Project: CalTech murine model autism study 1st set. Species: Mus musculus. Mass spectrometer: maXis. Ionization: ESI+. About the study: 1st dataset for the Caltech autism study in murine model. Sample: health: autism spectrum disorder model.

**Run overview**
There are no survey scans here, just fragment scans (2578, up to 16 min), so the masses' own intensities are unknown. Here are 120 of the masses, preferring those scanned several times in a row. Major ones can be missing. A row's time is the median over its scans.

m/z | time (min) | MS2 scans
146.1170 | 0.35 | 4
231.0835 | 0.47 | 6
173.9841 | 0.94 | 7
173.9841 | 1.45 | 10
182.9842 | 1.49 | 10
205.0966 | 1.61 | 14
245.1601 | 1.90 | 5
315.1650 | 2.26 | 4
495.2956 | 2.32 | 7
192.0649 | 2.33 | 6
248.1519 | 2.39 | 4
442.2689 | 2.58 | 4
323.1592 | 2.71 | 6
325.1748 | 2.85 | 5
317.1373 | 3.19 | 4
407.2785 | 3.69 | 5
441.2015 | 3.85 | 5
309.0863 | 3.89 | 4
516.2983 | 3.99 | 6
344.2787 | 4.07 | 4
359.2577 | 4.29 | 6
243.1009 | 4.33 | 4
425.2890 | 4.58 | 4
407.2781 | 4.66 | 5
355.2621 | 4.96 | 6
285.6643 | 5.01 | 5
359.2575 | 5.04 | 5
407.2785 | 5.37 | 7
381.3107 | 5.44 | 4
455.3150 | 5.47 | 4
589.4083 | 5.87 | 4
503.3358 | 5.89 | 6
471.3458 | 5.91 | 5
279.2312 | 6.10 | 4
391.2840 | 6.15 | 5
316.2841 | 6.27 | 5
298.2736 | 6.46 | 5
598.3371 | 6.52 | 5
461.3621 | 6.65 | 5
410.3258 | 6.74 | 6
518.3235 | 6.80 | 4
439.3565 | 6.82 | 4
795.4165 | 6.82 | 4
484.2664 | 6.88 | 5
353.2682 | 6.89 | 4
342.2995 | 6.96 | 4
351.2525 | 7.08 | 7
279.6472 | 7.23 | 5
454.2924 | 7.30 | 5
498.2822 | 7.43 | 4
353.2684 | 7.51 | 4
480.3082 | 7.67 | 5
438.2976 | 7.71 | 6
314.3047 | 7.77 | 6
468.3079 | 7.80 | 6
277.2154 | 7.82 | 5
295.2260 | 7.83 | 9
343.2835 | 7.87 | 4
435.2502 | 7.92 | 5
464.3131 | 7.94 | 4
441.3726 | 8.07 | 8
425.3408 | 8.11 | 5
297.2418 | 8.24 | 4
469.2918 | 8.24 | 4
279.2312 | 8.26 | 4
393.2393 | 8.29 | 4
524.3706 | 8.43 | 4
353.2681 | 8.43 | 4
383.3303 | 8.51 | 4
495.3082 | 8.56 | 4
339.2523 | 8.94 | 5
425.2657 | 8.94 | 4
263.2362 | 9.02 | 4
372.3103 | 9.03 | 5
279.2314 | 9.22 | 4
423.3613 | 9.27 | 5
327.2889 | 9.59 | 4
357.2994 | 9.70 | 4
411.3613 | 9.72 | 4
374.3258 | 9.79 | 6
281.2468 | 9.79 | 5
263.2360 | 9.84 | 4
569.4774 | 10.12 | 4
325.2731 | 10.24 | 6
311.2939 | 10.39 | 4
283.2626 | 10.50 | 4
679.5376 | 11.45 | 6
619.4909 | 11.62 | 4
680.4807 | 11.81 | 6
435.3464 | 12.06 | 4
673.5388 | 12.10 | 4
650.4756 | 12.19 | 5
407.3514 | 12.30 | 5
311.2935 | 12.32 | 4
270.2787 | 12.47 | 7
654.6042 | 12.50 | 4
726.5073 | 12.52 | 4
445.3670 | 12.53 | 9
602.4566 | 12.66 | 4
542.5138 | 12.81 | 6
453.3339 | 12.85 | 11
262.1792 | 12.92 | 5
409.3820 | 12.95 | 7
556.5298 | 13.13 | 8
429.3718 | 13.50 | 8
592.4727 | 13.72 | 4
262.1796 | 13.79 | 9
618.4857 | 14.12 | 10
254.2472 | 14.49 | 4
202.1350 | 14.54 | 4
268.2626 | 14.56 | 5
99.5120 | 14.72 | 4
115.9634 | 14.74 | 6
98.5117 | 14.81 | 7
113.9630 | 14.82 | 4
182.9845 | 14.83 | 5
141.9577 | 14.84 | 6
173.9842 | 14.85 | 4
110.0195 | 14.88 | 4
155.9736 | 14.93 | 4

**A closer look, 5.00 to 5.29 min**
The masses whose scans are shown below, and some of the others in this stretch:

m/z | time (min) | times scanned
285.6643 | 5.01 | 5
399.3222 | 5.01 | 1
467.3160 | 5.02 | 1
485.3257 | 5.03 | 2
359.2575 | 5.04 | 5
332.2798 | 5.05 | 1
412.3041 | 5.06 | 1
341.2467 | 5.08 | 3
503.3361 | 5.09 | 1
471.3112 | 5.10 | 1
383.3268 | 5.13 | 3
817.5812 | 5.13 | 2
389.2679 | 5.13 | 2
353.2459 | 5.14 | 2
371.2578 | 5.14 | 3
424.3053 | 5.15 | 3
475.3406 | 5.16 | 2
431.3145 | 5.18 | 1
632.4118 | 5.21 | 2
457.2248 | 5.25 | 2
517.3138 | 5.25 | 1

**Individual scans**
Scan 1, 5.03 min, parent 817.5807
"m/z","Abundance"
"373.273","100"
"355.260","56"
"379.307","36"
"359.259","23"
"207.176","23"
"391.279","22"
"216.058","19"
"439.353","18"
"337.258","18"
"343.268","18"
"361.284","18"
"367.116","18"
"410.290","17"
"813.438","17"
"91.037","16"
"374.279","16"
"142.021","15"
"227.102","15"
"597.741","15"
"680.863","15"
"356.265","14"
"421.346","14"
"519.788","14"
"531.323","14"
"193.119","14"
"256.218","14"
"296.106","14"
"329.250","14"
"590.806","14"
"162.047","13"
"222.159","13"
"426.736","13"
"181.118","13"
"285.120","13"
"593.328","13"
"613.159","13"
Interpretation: Composition C48H81O10+; not identified further. This scan alone may not settle the call.

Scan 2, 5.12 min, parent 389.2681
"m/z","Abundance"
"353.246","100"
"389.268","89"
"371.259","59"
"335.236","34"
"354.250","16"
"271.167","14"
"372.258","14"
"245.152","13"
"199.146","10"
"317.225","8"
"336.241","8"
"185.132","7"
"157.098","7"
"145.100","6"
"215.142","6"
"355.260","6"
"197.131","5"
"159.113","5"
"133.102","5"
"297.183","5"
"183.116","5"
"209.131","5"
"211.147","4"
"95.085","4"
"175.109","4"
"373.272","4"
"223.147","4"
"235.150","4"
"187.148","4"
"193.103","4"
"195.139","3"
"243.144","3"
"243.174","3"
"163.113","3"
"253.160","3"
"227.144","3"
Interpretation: Composition C24H37O4+; not identified further. Likely class: Steroids and steroid derivatives. Possibly formed in the source.
Peak assignments:
  389.268 C24H37O4+ precursor
  353.246 C24H33O2+
  335.236 C24H31O+
  317.225 C24H29+
  271.167 C18H23O2+
  245.152 C16H21O2+
  215.142 C15H19O+
  211.147 C16H19+
  209.131 C16H17+
  197.131 C15H17+
  185.132 C14H17+
  183.116 C14H15+
  145.100 C11H13+
  95.085 C7H11+

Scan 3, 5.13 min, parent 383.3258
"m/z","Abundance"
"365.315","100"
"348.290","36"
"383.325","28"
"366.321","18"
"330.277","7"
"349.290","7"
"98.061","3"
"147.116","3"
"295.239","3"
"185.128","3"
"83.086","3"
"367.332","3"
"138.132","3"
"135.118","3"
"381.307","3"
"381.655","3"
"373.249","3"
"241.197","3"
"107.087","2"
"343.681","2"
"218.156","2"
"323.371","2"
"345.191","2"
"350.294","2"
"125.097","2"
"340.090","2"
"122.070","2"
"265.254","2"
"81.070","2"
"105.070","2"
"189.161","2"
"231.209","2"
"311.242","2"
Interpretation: C22H43N2O3+; most likely C22H42N2O3 as [M+H]+. No structure assigned.
Peak assignments:
  383.325 C22H43N2O3+ precursor
  365.315 C22H41N2O2+
  330.277 C22H36NO+

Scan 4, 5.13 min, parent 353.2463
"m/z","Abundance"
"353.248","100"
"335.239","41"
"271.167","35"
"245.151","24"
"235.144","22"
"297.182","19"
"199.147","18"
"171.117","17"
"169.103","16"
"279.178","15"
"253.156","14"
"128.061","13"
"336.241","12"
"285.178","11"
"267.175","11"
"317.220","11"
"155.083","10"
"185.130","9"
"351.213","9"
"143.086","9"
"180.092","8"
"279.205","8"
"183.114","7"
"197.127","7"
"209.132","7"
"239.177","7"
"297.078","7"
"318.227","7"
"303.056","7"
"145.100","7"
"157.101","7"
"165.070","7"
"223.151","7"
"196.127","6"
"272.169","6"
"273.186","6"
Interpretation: Best ion formula, uncertain: C24H33O2+. This ion alone may not settle the call.

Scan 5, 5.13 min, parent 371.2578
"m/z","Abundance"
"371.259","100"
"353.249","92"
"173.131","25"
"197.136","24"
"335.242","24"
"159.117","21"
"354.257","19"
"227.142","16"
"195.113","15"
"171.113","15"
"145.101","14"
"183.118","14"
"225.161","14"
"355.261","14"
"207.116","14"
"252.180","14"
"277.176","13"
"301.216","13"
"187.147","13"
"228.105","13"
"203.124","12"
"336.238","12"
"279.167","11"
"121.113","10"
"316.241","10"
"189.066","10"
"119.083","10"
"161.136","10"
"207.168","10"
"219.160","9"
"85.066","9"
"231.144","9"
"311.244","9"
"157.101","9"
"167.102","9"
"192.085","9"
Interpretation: Best ion formula, uncertain: C24H35O3+.

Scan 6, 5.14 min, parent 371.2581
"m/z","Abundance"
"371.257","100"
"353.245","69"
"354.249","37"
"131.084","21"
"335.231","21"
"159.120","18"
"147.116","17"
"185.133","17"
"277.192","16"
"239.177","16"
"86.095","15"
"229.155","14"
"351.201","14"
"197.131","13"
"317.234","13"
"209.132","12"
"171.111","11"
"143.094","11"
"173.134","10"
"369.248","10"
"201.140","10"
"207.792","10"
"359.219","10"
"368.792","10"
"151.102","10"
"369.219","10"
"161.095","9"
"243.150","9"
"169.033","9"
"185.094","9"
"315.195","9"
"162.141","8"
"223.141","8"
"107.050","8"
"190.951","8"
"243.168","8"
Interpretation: Losses from the precursor: C4H8 to 315.195. By mass alone: 147.116 C11H15+.

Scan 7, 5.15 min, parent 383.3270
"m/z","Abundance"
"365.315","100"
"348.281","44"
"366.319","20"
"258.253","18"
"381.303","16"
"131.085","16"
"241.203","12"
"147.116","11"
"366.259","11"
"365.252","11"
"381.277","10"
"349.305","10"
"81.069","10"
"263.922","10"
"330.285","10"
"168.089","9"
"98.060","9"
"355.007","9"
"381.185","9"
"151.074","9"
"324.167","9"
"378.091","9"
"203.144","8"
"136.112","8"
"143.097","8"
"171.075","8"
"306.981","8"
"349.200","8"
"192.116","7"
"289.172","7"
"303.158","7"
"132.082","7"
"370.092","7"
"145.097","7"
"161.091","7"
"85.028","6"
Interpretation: Composition C22H43N2O3+; not identified further. This scan alone may not settle the call.

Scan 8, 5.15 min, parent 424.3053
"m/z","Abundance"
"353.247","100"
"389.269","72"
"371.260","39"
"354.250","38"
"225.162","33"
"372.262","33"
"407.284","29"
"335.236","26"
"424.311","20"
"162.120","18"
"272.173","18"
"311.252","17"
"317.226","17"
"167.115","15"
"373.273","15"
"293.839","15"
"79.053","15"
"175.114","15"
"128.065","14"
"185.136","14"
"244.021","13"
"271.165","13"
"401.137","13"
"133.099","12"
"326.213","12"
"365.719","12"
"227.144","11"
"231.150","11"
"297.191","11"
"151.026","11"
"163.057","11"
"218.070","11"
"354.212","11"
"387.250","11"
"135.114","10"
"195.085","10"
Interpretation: Composition C24H42NO5+; not identified further.

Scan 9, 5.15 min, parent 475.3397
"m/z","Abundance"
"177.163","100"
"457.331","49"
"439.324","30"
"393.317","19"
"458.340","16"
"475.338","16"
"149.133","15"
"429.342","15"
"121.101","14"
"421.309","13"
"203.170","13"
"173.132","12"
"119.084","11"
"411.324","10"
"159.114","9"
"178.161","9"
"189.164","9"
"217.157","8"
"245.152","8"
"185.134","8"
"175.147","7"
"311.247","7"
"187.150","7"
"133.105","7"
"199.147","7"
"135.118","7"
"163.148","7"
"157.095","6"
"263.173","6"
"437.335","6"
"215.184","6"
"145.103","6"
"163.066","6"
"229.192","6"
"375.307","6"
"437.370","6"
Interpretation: Best ion formula, uncertain: C29H47O5+. This scan alone may not settle the call.
Peak assignments:
  475.338 C29H47O5+ precursor
  457.331 C29H45O4+
  421.309 C29H41O2+
  411.324 C28H43O2+
  245.152 C16H21O2+
  217.157 C15H21O+
  199.147 C15H19+
  177.163 C13H21+
  175.147 C13H19+
  173.132 C13H17+
  163.148 C12H19+
  149.133 C11H17+
  121.101 C9H13+

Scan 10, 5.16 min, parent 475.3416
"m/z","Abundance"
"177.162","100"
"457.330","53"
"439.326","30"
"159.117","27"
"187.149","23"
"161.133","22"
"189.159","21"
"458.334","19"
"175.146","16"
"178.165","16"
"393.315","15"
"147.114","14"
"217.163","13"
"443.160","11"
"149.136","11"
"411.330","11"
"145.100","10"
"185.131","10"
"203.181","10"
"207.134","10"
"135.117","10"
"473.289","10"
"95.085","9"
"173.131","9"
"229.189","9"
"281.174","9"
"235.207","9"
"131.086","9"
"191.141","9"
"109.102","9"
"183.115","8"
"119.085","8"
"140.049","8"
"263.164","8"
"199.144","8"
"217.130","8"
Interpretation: Best ion formula, uncertain: C29H47O5+. This ion alone may not settle the call. Much of the strong signal is not assigned to this ion.

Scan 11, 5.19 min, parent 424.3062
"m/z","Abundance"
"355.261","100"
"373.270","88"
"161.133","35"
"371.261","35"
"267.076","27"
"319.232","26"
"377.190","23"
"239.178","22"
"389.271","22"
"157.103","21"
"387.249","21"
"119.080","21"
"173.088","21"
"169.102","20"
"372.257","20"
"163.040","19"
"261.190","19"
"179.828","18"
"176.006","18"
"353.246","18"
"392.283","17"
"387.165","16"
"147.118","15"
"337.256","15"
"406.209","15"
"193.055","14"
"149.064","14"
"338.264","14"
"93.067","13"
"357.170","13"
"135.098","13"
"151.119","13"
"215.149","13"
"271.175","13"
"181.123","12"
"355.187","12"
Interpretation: Composition C24H42NO5+; not identified further. This scan alone may not settle the call. Much of the strong signal is not assigned to this ion.

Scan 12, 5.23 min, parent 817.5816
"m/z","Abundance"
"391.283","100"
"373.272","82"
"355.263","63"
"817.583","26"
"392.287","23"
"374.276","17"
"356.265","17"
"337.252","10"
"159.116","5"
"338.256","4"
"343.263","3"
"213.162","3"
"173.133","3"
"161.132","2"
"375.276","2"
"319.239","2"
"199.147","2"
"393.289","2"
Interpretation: Composition C48H81O10+; not identified further. Likely class: Steroids and steroid derivatives.
Peak assignments:
  817.583 C48H81O10+ precursor
  391.283 C24H39O4+
  373.272 C24H37O3+
  355.263 C24H35O2+
  337.252 C24H33O+
  159.116 C12H15+

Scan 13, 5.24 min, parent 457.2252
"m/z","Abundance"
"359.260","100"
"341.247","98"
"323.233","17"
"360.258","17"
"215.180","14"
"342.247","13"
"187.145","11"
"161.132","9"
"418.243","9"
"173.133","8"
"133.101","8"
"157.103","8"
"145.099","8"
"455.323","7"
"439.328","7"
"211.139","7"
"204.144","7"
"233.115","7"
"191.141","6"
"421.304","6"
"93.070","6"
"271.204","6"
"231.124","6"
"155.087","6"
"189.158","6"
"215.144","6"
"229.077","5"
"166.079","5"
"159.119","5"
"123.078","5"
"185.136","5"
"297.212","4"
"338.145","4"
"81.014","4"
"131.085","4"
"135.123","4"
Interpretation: By mass alone: 133.101 C10H13+, 93.070 C7H9+.

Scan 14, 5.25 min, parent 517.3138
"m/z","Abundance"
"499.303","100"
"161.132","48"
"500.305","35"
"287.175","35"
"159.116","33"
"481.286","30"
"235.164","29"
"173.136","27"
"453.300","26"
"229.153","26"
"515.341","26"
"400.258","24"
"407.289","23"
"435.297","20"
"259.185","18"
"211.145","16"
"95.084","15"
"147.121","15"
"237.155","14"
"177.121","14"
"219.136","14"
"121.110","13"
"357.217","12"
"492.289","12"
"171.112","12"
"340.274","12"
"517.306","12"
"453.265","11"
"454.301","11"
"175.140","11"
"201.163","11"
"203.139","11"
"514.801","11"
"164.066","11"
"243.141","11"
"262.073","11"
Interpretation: Best ion formula, uncertain: C30H45O7+. Much of the strong signal is not assigned to this ion.

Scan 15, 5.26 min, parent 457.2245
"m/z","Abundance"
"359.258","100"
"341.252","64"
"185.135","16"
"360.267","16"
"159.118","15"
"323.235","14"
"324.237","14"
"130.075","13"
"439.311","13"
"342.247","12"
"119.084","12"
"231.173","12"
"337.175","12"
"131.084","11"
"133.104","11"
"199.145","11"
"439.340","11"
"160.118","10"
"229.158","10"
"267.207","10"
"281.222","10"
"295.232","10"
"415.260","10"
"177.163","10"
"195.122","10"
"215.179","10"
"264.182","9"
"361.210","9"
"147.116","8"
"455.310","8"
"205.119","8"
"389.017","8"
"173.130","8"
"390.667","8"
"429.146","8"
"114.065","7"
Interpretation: Best ion formula, uncertain: C23H37O7S+.

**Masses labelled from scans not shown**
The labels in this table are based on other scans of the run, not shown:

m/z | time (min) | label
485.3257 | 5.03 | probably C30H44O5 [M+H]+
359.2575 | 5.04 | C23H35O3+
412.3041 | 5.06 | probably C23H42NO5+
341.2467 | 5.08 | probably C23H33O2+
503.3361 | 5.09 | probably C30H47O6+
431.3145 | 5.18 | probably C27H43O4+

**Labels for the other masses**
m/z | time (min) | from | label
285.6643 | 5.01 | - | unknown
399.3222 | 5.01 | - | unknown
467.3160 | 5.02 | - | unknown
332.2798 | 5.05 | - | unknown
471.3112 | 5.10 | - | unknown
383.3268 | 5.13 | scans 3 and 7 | probably C22H42N2O3 [M+H]+
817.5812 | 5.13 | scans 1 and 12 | probably C48H81O10+
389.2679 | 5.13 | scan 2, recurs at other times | C24H37O4+ (perhaps background, or a peak's tail)
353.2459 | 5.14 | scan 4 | tentatively C24H33O2+
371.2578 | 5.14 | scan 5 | tentatively C24H35O3+
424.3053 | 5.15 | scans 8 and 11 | probably C24H42NO5+
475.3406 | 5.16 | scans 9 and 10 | tentatively C29H47O5+
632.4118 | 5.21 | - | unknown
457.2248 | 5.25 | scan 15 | tentatively C23H37O7S+
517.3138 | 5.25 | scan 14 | tentatively C30H45O7+ (the spectrum may be mixed)